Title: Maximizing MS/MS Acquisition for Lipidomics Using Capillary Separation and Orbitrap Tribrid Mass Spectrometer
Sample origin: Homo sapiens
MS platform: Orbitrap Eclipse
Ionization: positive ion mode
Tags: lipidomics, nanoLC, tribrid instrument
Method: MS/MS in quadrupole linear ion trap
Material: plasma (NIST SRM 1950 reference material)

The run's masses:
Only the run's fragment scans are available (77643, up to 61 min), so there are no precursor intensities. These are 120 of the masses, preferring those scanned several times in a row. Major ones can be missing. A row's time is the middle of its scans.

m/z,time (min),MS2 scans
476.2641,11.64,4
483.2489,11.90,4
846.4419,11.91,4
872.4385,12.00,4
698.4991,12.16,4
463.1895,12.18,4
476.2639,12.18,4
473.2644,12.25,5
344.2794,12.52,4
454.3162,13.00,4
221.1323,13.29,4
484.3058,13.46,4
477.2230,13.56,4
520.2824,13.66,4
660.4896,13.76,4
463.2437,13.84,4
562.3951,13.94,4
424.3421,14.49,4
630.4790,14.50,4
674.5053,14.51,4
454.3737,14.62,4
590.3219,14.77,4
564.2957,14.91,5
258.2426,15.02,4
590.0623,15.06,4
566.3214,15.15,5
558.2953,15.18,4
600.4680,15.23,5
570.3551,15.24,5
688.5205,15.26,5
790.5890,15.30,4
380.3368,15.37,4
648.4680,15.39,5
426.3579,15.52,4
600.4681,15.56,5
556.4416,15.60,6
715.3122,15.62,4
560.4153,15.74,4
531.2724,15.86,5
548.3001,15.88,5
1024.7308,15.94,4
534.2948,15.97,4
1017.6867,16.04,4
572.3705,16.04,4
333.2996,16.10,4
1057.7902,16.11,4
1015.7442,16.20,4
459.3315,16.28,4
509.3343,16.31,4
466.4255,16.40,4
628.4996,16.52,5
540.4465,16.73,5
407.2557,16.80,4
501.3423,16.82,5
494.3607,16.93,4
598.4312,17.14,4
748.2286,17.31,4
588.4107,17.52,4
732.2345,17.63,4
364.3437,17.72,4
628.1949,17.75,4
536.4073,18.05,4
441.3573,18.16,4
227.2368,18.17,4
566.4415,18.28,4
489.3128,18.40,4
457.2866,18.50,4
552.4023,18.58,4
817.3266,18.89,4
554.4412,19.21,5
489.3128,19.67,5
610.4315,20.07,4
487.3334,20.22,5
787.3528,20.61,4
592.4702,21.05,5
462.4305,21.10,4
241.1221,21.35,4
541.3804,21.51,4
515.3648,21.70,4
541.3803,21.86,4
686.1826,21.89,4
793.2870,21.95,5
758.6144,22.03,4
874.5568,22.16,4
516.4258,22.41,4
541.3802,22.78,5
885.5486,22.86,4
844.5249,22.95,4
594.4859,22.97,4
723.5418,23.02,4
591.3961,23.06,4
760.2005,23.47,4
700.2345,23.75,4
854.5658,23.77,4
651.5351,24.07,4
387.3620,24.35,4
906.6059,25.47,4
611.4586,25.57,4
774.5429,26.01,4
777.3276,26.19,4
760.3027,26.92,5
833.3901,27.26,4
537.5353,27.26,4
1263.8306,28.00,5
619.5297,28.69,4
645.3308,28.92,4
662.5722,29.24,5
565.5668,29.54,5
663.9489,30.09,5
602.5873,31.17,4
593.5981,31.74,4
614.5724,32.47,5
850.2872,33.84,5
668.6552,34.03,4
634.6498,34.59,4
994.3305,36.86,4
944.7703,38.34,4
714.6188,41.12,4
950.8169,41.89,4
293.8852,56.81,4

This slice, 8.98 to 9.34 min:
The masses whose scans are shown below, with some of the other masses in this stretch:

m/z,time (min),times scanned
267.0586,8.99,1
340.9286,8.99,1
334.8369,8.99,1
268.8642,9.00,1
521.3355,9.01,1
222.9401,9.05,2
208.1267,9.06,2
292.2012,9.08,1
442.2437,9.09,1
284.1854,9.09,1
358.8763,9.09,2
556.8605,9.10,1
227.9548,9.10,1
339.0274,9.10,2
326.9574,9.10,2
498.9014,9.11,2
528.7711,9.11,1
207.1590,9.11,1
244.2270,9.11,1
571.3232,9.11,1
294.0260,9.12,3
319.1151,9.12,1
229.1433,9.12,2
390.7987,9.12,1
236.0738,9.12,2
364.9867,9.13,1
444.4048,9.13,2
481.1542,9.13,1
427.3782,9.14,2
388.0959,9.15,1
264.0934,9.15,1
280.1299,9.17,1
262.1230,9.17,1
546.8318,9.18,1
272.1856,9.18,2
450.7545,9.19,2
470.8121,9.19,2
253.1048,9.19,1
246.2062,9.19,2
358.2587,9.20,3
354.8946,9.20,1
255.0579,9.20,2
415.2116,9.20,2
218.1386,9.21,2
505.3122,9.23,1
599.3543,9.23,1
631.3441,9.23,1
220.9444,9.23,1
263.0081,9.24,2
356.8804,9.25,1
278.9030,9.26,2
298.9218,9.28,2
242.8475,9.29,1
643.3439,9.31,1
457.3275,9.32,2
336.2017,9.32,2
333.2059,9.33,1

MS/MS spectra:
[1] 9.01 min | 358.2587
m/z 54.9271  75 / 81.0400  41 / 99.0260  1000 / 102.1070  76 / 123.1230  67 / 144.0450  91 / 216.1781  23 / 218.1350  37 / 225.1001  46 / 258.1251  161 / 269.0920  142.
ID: Ion formula probably C19H36NO5+. This scan alone may not settle the call. Much of the strong signal is not assigned to this ion.

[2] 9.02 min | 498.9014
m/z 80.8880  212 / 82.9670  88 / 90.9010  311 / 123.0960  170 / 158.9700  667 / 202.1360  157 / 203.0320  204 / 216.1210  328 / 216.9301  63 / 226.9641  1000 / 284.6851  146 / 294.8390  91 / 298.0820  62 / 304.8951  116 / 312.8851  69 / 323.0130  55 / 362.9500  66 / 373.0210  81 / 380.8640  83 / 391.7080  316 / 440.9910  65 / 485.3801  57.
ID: Likely salt cluster ion. This scan alone may not settle the call.

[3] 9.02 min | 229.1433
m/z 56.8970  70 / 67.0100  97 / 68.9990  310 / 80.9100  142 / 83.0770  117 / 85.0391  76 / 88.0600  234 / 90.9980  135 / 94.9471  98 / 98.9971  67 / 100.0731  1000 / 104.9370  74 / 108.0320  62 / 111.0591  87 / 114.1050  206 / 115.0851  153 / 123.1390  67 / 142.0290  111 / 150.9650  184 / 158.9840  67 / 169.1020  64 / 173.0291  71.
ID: Ion formula probably C12H21O4+. This ion alone may not settle the call.

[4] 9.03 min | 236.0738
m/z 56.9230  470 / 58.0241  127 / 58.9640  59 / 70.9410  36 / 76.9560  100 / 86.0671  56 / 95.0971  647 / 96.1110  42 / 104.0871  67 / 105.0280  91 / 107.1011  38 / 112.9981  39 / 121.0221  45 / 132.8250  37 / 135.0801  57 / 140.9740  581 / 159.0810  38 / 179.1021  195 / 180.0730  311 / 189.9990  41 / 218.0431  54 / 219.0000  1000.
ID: Composition C12H14NO2S+; not identified further. This scan alone may not settle the call. Much of the strong signal is not assigned to this ion.

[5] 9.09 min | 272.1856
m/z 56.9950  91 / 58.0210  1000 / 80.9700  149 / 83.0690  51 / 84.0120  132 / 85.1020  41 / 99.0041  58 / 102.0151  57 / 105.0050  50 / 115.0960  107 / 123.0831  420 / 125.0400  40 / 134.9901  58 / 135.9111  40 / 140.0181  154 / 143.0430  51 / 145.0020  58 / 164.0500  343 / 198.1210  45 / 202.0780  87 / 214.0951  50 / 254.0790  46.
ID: Composition C14H26NO4+; not identified further. This scan alone may not settle the call. Much of the strong signal is not assigned to this ion.

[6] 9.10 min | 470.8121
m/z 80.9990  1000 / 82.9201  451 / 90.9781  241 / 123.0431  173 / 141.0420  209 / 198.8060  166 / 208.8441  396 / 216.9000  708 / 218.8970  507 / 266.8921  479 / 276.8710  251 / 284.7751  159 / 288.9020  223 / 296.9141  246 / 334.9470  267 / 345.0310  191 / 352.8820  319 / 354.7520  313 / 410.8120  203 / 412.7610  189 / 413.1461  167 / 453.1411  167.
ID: Likely inorganic or metal-containing ion.

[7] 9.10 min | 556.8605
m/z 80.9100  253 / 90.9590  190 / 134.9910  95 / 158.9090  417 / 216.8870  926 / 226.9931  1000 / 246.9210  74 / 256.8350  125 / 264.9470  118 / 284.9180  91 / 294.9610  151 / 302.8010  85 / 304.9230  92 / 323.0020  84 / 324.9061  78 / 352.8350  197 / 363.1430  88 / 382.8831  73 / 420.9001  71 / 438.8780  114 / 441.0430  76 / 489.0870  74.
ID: Likely inorganic or metal-containing ion.

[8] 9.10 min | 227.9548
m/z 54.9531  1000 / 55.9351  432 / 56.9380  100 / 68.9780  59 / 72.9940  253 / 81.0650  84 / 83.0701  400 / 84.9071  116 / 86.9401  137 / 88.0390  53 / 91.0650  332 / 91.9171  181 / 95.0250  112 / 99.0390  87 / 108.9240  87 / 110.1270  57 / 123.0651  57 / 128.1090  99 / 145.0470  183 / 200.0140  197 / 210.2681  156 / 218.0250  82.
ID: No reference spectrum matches. No formula scored well.

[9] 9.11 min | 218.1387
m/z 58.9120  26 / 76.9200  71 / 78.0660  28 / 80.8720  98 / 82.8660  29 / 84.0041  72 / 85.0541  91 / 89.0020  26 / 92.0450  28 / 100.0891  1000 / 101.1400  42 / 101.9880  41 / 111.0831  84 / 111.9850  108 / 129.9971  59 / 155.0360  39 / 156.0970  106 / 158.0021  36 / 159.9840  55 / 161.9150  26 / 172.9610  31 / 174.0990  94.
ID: Ion formula probably C10H20NO4+.

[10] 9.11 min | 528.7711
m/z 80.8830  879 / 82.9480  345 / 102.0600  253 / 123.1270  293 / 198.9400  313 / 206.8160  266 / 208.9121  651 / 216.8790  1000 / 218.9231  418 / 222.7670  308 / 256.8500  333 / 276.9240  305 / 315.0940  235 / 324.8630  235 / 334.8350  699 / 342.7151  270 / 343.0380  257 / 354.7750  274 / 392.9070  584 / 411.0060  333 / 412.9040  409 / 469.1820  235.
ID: Likely inorganic or metal-containing ion.

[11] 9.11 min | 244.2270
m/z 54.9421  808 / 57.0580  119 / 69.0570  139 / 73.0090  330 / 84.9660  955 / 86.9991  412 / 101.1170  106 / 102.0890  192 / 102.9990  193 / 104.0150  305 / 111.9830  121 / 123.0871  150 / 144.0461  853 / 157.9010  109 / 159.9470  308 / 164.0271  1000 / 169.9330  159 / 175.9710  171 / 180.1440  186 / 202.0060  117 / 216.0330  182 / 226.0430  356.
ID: Ion formula probably C14H30NO2+. Much of the strong signal is not assigned to this ion.

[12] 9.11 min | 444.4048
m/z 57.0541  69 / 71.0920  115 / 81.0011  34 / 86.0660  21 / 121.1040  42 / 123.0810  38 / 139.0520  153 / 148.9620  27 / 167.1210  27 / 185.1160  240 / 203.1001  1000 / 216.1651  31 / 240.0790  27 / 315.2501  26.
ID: Likely formula C26H50O4 ([M+NH4]+, ion C26H54NO4+). Much of the strong signal is not assigned to this ion.

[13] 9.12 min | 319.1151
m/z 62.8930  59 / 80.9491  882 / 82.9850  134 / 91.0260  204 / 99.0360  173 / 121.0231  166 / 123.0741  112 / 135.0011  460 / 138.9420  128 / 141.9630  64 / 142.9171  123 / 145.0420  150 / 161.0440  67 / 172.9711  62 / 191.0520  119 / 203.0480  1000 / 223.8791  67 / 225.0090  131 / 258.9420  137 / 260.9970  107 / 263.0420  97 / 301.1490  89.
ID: Ion formula probably C15H20NaO6+. Much of the strong signal is not assigned to this ion.

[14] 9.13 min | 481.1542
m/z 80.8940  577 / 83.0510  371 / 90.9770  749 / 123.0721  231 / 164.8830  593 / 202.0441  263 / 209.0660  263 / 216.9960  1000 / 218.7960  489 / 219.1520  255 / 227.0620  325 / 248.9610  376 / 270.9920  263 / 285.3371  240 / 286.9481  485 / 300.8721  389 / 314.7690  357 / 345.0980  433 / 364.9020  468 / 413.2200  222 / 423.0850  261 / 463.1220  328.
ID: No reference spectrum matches. No formula scored well.

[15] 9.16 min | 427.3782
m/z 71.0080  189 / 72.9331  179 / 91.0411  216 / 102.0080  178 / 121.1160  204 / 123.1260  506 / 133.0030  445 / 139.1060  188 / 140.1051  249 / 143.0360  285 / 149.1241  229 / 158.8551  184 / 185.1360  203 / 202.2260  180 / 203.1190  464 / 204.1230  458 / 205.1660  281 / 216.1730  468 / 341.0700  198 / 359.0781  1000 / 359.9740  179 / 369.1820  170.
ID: Composition C26H51O4+; not identified further. This scan alone may not settle the call. Much of the strong signal is not assigned to this ion.

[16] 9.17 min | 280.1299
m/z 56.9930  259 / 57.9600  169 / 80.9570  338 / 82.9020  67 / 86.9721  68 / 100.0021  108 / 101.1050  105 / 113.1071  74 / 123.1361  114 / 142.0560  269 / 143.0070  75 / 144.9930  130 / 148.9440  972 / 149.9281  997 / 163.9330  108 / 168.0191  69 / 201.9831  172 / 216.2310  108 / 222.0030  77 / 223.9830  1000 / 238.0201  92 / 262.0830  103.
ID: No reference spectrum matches. No formula scored well.

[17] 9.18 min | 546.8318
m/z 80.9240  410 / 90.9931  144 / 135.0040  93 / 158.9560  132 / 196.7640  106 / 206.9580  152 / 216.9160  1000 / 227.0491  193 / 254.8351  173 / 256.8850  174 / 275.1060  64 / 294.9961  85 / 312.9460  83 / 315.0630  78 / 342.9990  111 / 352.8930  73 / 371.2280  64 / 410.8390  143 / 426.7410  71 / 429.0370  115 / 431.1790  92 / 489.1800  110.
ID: Likely inorganic or metal-containing ion. This scan alone may not settle the call.

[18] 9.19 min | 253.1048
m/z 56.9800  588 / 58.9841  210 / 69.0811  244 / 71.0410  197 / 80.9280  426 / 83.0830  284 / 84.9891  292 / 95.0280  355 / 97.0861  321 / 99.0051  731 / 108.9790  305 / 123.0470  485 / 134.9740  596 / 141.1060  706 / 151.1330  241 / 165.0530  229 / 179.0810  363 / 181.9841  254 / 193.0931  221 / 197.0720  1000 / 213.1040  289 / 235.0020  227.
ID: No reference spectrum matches. No formula scored well.

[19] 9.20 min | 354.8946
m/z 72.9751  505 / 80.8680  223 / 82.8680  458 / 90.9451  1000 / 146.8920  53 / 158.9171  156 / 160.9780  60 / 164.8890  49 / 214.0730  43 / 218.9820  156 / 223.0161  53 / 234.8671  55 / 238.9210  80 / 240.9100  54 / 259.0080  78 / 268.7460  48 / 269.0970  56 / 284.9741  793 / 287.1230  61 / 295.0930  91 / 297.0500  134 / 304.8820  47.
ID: Likely inorganic or metal-containing ion.

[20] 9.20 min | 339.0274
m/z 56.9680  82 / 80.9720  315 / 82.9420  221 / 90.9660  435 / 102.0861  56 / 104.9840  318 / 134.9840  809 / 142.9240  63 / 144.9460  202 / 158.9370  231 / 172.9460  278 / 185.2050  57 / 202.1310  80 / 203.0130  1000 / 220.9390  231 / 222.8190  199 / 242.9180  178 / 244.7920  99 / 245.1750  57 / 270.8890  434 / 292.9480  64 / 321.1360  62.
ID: Likely inorganic or metal-containing ion.

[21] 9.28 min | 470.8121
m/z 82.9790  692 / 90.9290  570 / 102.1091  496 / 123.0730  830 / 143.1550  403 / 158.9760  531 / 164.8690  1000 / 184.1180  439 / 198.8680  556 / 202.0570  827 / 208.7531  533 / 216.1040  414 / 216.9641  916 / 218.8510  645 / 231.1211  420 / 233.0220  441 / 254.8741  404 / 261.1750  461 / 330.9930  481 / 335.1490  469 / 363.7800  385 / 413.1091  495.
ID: Likely inorganic or metal-containing ion. This scan alone may not settle the call.

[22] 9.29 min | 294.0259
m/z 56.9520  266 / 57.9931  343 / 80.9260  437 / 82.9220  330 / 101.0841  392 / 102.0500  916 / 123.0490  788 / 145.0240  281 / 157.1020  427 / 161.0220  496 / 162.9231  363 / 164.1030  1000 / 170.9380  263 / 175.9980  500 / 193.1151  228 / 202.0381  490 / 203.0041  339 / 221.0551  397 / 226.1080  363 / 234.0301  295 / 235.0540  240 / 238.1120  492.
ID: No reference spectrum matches. No formula scored well.

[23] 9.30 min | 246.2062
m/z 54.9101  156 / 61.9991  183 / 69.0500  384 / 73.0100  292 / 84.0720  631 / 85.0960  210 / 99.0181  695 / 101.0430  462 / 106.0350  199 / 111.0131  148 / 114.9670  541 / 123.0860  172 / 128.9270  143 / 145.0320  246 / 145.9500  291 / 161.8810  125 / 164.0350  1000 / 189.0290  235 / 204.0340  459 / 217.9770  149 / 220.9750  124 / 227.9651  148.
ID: Ion formula probably C13H28NO3+. Much of the strong signal is not assigned to this ion.

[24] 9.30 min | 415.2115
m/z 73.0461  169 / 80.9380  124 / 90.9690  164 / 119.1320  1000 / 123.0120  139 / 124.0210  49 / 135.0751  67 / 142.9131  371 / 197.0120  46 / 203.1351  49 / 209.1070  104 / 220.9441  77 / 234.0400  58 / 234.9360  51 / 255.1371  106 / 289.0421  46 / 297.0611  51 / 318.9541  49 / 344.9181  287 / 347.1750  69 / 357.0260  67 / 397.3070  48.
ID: Ion formula probably C24H31O6+. Much of the strong signal is not assigned to this ion.

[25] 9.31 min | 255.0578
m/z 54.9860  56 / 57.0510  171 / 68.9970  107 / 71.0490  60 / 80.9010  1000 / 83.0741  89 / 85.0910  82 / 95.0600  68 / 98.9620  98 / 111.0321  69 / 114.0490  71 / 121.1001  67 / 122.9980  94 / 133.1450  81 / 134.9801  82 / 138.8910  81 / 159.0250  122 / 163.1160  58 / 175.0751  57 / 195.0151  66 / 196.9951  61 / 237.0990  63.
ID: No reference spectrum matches. No formula scored well.

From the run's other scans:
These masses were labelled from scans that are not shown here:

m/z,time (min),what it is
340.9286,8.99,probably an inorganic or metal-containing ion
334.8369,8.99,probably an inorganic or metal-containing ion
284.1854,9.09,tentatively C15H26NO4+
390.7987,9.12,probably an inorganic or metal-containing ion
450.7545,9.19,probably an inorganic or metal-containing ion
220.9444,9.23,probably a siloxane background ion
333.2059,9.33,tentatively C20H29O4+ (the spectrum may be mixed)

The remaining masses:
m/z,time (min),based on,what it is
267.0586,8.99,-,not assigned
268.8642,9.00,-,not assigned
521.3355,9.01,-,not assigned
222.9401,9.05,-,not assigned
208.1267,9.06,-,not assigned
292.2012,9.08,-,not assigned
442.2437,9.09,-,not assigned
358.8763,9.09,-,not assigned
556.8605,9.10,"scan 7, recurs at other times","probably an inorganic or metal-containing ion (perhaps background, or a peak's tail)"
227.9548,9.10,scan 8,not assigned
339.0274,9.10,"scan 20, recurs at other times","probably an inorganic or metal-containing ion (perhaps background, or a peak's tail)"
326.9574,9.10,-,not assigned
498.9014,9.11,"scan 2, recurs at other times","probably a salt cluster ion (perhaps background, or a peak's tail)"
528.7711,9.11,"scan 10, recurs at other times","probably an inorganic or metal-containing ion (perhaps background, or a peak's tail)"
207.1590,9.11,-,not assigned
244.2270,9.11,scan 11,tentatively C14H30NO2+ (the spectrum may be mixed)
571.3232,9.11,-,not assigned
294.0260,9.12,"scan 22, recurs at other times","not assigned (perhaps background, or a peak's tail)"
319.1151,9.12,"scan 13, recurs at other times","tentatively C15H20NaO6+ (the spectrum may be mixed) (perhaps background, or a peak's tail)"
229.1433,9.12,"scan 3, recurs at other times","tentatively C12H21O4+ (perhaps background, or a peak's tail)"
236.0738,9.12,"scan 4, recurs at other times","probably C12H14NO2S+ (the spectrum may be mixed) (perhaps background, or a peak's tail)"
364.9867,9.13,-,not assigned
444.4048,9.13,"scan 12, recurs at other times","probably C26H50O4 [M+NH4]+ (the spectrum may be mixed) (perhaps background, or a peak's tail)"
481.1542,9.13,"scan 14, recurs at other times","not assigned (perhaps background, or a peak's tail)"
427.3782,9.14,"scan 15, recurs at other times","probably C26H51O4+ (the spectrum may be mixed) (perhaps background, or a peak's tail)"
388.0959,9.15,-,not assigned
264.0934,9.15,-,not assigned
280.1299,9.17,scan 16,not assigned
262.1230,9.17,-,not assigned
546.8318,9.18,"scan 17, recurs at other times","probably an inorganic or metal-containing ion (perhaps background, or a peak's tail)"
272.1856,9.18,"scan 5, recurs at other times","probably C14H26NO4+ (the spectrum may be mixed) (perhaps background, or a peak's tail)"
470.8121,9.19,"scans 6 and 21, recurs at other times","probably an inorganic or metal-containing ion (perhaps background, or a peak's tail)"
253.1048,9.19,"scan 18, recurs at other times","not assigned (perhaps background, or a peak's tail)"
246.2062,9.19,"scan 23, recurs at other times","tentatively C13H28NO3+ (the spectrum may be mixed) (perhaps background, or a peak's tail)"
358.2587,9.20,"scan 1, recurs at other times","tentatively C19H36NO5+ (the spectrum may be mixed) (perhaps background, or a peak's tail)"
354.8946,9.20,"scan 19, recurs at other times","probably an inorganic or metal-containing ion (perhaps background, or a peak's tail)"
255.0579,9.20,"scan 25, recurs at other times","not assigned (perhaps background, or a peak's tail)"
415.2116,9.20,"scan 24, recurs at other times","tentatively C24H31O6+ (the spectrum may be mixed) (perhaps background, or a peak's tail)"
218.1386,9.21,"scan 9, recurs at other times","tentatively C10H20NO4+ (perhaps background, or a peak's tail)"
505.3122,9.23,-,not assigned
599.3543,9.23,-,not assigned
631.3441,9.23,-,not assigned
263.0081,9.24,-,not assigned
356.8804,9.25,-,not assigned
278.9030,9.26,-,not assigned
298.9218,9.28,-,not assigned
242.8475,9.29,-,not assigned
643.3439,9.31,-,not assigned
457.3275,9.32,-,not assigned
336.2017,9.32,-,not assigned